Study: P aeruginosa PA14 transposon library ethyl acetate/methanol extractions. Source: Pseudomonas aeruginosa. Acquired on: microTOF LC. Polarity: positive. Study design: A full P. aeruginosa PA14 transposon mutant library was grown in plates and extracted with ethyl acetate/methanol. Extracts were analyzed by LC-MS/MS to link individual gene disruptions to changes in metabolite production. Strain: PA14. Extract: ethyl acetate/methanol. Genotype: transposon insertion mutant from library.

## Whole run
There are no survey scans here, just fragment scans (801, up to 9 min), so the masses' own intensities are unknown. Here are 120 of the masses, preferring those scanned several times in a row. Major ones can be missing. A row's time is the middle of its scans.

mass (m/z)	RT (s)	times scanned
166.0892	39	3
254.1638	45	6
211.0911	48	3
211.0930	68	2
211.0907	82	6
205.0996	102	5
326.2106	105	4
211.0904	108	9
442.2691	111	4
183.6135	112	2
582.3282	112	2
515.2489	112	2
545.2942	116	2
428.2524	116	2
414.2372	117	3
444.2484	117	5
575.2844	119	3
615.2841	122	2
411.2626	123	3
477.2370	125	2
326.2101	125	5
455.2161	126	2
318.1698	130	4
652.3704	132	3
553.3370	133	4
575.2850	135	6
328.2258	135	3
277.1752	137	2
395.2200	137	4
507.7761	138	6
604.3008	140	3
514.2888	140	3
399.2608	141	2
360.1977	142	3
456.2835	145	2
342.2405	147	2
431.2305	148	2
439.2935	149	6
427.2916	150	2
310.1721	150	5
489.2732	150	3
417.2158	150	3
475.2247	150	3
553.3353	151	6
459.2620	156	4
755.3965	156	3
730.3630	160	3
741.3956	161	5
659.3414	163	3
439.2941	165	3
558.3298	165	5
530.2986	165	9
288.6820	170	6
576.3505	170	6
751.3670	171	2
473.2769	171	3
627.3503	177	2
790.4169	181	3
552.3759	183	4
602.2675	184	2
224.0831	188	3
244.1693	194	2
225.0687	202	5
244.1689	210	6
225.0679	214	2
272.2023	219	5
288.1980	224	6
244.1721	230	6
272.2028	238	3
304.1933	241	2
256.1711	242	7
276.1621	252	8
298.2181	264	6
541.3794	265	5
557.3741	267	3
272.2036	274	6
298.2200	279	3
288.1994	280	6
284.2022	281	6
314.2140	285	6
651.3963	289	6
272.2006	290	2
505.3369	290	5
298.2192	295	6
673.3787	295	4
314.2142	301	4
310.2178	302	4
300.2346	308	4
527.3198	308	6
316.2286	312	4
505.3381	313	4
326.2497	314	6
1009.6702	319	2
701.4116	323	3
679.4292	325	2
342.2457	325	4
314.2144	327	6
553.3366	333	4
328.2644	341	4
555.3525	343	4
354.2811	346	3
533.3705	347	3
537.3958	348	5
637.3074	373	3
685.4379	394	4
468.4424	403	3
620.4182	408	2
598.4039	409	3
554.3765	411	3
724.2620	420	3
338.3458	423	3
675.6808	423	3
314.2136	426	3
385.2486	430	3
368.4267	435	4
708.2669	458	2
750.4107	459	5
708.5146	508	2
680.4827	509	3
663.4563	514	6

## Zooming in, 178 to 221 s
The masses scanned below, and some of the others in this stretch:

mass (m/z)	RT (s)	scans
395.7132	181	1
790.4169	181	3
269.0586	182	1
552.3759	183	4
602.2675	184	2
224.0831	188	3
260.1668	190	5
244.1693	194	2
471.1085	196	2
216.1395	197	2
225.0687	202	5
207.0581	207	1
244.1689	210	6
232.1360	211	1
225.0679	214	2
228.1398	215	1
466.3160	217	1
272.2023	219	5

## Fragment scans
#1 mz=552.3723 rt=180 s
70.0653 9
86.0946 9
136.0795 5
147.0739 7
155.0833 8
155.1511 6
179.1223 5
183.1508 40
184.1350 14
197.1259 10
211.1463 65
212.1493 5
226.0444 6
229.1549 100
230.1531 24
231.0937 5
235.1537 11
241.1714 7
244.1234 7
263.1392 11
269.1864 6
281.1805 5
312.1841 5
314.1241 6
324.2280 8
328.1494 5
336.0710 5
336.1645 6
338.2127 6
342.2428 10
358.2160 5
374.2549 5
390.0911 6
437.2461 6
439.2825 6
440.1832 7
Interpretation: Ion formula probably C28H50N5O6+. Estimated probability 0.58.
Fragment ions: 70.0653 C4H8N+; 86.0946 C5H12N+; 155.0833 C7H11N2O2+; 183.1508 C10H19N2O+; 184.1350 C10H18NO2+; 197.1259 C5H17N4O4+; 226.0444 C8H8N3O5+; 229.1549 C11H21N2O3+; 230.1531 C15H20NO+; 231.0937 C16H11N2+; 241.1714 C16H21N2+; 244.1234 C5H18N5O6+; 263.1392 C14H19N2O3+; 269.1864 C14H25N2O3+; 281.1805 C10H25N4O5+; 324.2280 C17H30N3O3+; 328.1494 C14H22N3O6+; 336.1645 C15H22N5O4+; 342.2428 C22H32NO2+; 439.2825 C23H39N2O6+
Candidates for C28H49N5O6 [M+H]+, with the chance of each: 16% CCC(C)C(N)C(=O)N1CCCC1C(=O)NC(C(=O)N1CCCC1C(=O)NC(C(=O)O)C(C)CC)C(C)CC (in silico); 84% none of these

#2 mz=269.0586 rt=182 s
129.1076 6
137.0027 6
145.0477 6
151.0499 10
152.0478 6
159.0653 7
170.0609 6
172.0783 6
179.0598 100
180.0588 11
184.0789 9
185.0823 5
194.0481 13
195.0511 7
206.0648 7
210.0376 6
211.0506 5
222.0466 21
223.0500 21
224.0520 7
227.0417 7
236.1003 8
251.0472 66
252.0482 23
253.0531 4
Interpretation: [M+H]+ of C14H8N2O4; a weak lead is Phenazine-1,6-dicarboxylic acid, O=C(O)c1cccc2nc3c(C(=O)O)cccc3nc12 or something close to it. Estimated probability 0.53.
Fragment ions: 152.0478 C11H6N+; 170.0609 C11H8NO+ (C3HNO3 lost); 179.0598 C12H7N2+ (C2H2O4 lost); 211.0506 C12H7N2O2+ (C2H2O2 lost); 223.0500 C13H7N2O2+ (CH2O2 lost)
Candidates for C14H8N2O4 [M+H]+, with the chance of each: 12% Phenazine-1,6-dicarboxylic acid, O=C(O)c1cccc2nc3c(C(=O)O)cccc3nc12; 4% phenazine-1,4-dicarboxylic acid, O=C(O)c1ccc(C(=O)O)c2nc3ccccc3nc12; 84% none of these

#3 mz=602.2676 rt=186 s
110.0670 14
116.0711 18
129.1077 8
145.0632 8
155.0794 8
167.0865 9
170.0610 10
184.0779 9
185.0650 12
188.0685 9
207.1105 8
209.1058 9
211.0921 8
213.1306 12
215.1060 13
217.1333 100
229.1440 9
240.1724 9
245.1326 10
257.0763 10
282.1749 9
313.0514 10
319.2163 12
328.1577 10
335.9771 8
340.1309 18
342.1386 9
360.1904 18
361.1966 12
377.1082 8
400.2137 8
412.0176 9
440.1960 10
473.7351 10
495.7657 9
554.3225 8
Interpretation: Likely formula C29H39N5O7S ([M+H]+, ion C29H40N5O7S+). This scan alone may not settle the call. Estimated probability 0.85.
Fragment ions: 116.0711 C5H10NO2+; 184.0779 C9H14NOS+; 213.1306 C12H21OS+; 215.1060 C14H15O2+; 217.1333 C13H17N2O+
Candidates for C29H39N5O7S [M+H]+, with the chance of each: 18% CSCCC(NC(=O)C1CCC(=O)N1)C(=O)N1CCCC1C(=O)NC(Cc1ccccc1)C(=O)N1CCCC1C(=O)O (in silico); 82% none of these

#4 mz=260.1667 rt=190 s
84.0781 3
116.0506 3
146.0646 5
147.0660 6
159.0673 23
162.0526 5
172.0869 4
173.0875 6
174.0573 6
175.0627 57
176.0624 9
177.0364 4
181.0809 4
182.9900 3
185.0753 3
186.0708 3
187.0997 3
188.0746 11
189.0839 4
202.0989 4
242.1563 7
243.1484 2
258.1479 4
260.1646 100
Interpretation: Probably not a sample metabolite as such: calcium adduct ion, CaC15H26N+. Estimated probability 0.53.

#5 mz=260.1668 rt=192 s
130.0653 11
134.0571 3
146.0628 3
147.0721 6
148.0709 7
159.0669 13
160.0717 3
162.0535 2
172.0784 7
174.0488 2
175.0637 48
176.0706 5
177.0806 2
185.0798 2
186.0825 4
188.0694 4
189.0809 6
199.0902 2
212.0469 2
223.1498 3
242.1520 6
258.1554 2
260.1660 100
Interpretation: Probably not a sample metabolite as such: calcium adduct ion, CaC15H26N+. Estimated probability 0.53.

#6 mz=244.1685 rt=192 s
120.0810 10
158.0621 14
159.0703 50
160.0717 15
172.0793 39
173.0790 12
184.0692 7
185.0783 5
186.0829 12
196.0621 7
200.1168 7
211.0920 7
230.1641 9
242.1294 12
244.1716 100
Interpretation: Ion formula probably C16H22NO+. This scan alone may not settle the call. Some main peaks are unassigned, so the spectrum may be mixed.

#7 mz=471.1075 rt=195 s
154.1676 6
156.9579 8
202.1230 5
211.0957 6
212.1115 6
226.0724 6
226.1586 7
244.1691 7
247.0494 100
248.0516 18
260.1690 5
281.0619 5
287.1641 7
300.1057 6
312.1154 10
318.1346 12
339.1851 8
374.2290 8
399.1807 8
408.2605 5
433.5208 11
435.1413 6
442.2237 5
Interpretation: Composition C26H16N4NaO4+; not identified further. This scan alone may not settle the call. Estimated probability 0.95.
Fragment ions: 312.1154 C20H14N3O+

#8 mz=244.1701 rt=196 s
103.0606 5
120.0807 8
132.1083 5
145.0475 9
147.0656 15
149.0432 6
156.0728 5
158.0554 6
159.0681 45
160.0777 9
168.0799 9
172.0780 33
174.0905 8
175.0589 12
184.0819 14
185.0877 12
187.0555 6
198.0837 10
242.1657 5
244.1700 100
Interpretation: Likely formula C16H21NO ([M+H]+, ion C16H22NO+).

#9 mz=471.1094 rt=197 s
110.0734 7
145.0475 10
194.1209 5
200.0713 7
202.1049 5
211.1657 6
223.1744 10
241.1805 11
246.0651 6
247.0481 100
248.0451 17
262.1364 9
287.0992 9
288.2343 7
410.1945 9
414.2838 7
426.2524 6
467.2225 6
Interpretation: Composition C26H16N4NaO4+; not identified further. This scan alone may not settle the call. Estimated probability 0.92.
Fragment ions: 200.0713 C12H10NO2+

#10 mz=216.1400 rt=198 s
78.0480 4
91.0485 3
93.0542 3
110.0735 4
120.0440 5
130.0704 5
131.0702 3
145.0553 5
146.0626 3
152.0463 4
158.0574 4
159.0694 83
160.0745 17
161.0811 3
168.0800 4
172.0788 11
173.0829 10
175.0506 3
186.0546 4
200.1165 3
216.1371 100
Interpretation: Tentatively Pseudane V, CCCCCc1cc(=O)c2ccccc2[nH]1 (C14H17NO, [M+H]+). Estimated probability 0.53.
Fragment ions: 120.0440 C7H6NO+ (C7H12 lost); 168.0800 C12H10N+; 216.1371 C14H18NO+ precursor
Candidates for C14H17NO [M+H]+, with the chance of each: 53% Pseudane V, CCCCCc1cc(=O)c2ccccc2[nH]1; 10% 2-isopentylquinoline-4-one, CC(C)CCc1cc(=O)c2ccccc2[nH]1; 37% none of these

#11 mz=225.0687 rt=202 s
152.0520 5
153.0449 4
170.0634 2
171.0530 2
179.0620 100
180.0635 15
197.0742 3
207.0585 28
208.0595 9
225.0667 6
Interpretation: Ion formula probably C13H9N2O2+. This scan alone may not settle the call. Estimated probability 0.50.
Fragment ions: 179.0620 C12H7N2+ (CH2O2 lost); 225.0667 C13H9N2O2+ precursor
Candidates for C13H8N2O2 [M+H]+, with the chance of each: 45% phenazine-1-carboxylic acid, O=C(O)c1cccc2nc3ccccc3nc12; 55% none of these

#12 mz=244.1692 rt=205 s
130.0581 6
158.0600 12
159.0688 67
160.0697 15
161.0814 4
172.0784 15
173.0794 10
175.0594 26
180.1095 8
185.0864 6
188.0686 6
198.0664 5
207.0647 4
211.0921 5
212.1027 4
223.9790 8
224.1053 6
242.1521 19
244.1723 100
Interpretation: Ion formula probably C16H22NO+. This scan alone may not settle the call.

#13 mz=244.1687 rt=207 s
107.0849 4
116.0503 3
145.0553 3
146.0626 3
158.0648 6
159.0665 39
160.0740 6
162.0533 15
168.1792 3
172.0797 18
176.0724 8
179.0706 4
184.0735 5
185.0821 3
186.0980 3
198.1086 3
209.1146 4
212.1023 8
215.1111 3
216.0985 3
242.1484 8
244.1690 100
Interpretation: Composition C16H22NO+; not identified further.

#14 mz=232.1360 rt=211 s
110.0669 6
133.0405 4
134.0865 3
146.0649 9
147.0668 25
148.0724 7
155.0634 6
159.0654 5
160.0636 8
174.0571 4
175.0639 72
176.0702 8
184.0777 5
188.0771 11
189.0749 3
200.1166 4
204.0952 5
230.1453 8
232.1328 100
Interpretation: Ion formula probably C14H18NO2+. This scan alone may not settle the call. Estimated probability 0.66.
Fragment ions: 184.0777 C12H10NO+; 232.1328 C14H18NO2+ precursor

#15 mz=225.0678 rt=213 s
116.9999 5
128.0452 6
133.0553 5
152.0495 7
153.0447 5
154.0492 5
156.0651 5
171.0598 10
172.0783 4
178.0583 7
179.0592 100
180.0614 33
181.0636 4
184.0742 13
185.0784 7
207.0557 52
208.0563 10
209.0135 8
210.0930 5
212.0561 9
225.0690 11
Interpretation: Tentatively phenazine-1-carboxylic acid, O=C(O)c1cccc2nc3ccccc3nc12 (C13H8N2O2, [M+H]+). This scan alone may not settle the call. Estimated probability 0.50.
Fragment ions: 152.0495 C11H6N+ (C2H3NO2 lost); 179.0592 C12H7N2+ (CH2O2 lost); 207.0557 C13H7N2O+ (H2O lost)
Candidates for C13H8N2O2 [M+H]+, with the chance of each: 50% phenazine-1-carboxylic acid, O=C(O)c1cccc2nc3ccccc3nc12; 50% none of these

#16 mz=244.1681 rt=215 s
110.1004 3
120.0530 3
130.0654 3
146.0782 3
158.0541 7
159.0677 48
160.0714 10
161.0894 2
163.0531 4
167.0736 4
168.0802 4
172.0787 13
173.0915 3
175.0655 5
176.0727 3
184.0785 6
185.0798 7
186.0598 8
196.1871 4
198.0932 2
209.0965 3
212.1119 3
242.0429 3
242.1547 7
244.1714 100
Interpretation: Ion formula probably C16H22NO+. This scan alone may not settle the call.

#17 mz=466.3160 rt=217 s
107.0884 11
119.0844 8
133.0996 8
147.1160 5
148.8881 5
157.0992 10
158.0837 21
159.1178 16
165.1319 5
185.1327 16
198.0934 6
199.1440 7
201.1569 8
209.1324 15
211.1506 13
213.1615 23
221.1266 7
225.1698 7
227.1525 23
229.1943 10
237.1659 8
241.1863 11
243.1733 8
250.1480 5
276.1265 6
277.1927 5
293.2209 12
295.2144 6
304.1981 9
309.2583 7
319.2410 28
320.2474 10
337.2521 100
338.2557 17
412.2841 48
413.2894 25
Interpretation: Tentatively glycocholic acid, CC(CCC(=O)NCC(=O)O)C1CCC2C3C(O)CC4CC(O)CCC4(C)C3CC(O)C12C (C26H43NO6, [M+H]+). Estimated probability 0.54. Likely class: Steroids and steroid derivatives.
Fragment ions: 119.0844 C9H11+; 133.0996 C10H13+; 147.1160 C11H15+; 159.1178 C12H15+; 185.1327 C14H17+; 198.0934 C13H12NO+; 209.1324 C16H17+; 211.1506 C16H19+; 213.1615 C16H21+; 229.1943 C17H25+; 237.1659 C18H21+; 243.1733 C17H23O+; 309.2583 C23H33+; 319.2410 C24H31+; 337.2521 C24H33O+; 412.2841 C26H38NO3+ (3 H2O lost); 413.2894 C23H41O6+ (C3H3N lost)
Candidates for C26H43NO6 [M+H]+, with the chance of each: 54% glycocholic acid, CC(CCC(=O)NCC(=O)O)C1CCC2C3C(O)CC4CC(O)CCC4(C)C3CC(O)C12C; 6% CC(CCC(=O)NCC(=O)O)C1CCC2C3(O)CCC4CC(O)CCC4(C)C3CC(O)C12C; 40% none of these

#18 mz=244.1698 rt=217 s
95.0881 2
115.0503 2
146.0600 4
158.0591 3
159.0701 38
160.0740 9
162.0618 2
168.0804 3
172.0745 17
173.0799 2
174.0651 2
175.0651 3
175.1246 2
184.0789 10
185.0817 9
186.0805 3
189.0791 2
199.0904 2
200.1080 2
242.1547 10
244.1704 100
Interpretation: Best structure, with high confidence: HHQ, CCCCCCCc1cc(=O)c2ccccc2[nH]1 (C16H21NO, [M+H]+).

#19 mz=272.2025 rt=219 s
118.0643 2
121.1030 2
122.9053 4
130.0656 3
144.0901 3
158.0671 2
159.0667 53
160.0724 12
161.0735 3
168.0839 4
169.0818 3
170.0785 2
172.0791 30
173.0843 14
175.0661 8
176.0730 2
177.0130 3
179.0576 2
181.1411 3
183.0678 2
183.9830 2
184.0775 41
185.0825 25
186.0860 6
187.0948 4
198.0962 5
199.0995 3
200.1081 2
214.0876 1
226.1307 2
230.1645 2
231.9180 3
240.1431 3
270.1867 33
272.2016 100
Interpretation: Ion formula probably C18H26NO+. This scan alone may not settle the call.

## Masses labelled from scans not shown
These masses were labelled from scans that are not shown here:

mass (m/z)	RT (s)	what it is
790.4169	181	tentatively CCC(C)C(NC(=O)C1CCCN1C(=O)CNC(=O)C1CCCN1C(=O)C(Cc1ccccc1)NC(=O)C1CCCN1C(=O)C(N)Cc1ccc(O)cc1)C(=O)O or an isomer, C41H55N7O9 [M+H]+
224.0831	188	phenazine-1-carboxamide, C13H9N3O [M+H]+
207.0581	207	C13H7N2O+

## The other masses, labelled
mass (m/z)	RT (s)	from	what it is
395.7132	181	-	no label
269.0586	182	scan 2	tentatively Phenazine-1,6-dicarboxylic acid or an isomer, C14H8N2O4 [M+H]+
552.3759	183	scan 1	tentatively C28H50N5O6+
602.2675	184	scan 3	probably C29H39N5O7S [M+H]+
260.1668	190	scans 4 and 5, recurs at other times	probably a calcium adduct ion (perhaps background, or a peak's tail)
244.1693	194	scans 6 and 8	probably C16H21NO [M+H]+
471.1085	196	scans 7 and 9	probably C26H16N4NaO4+
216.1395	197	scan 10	tentatively Pseudane V, C14H17NO [M+H]+
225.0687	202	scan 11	tentatively C13H9N2O2+
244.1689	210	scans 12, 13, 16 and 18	likely HHQ, C16H21NO [M+H]+
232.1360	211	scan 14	tentatively C14H18NO2+
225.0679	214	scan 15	tentatively phenazine-1-carboxylic acid, C13H8N2O2 [M+H]+
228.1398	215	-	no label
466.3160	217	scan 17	tentatively glycocholic acid, C26H43NO6 [M+H]+
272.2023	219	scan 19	tentatively C18H26NO+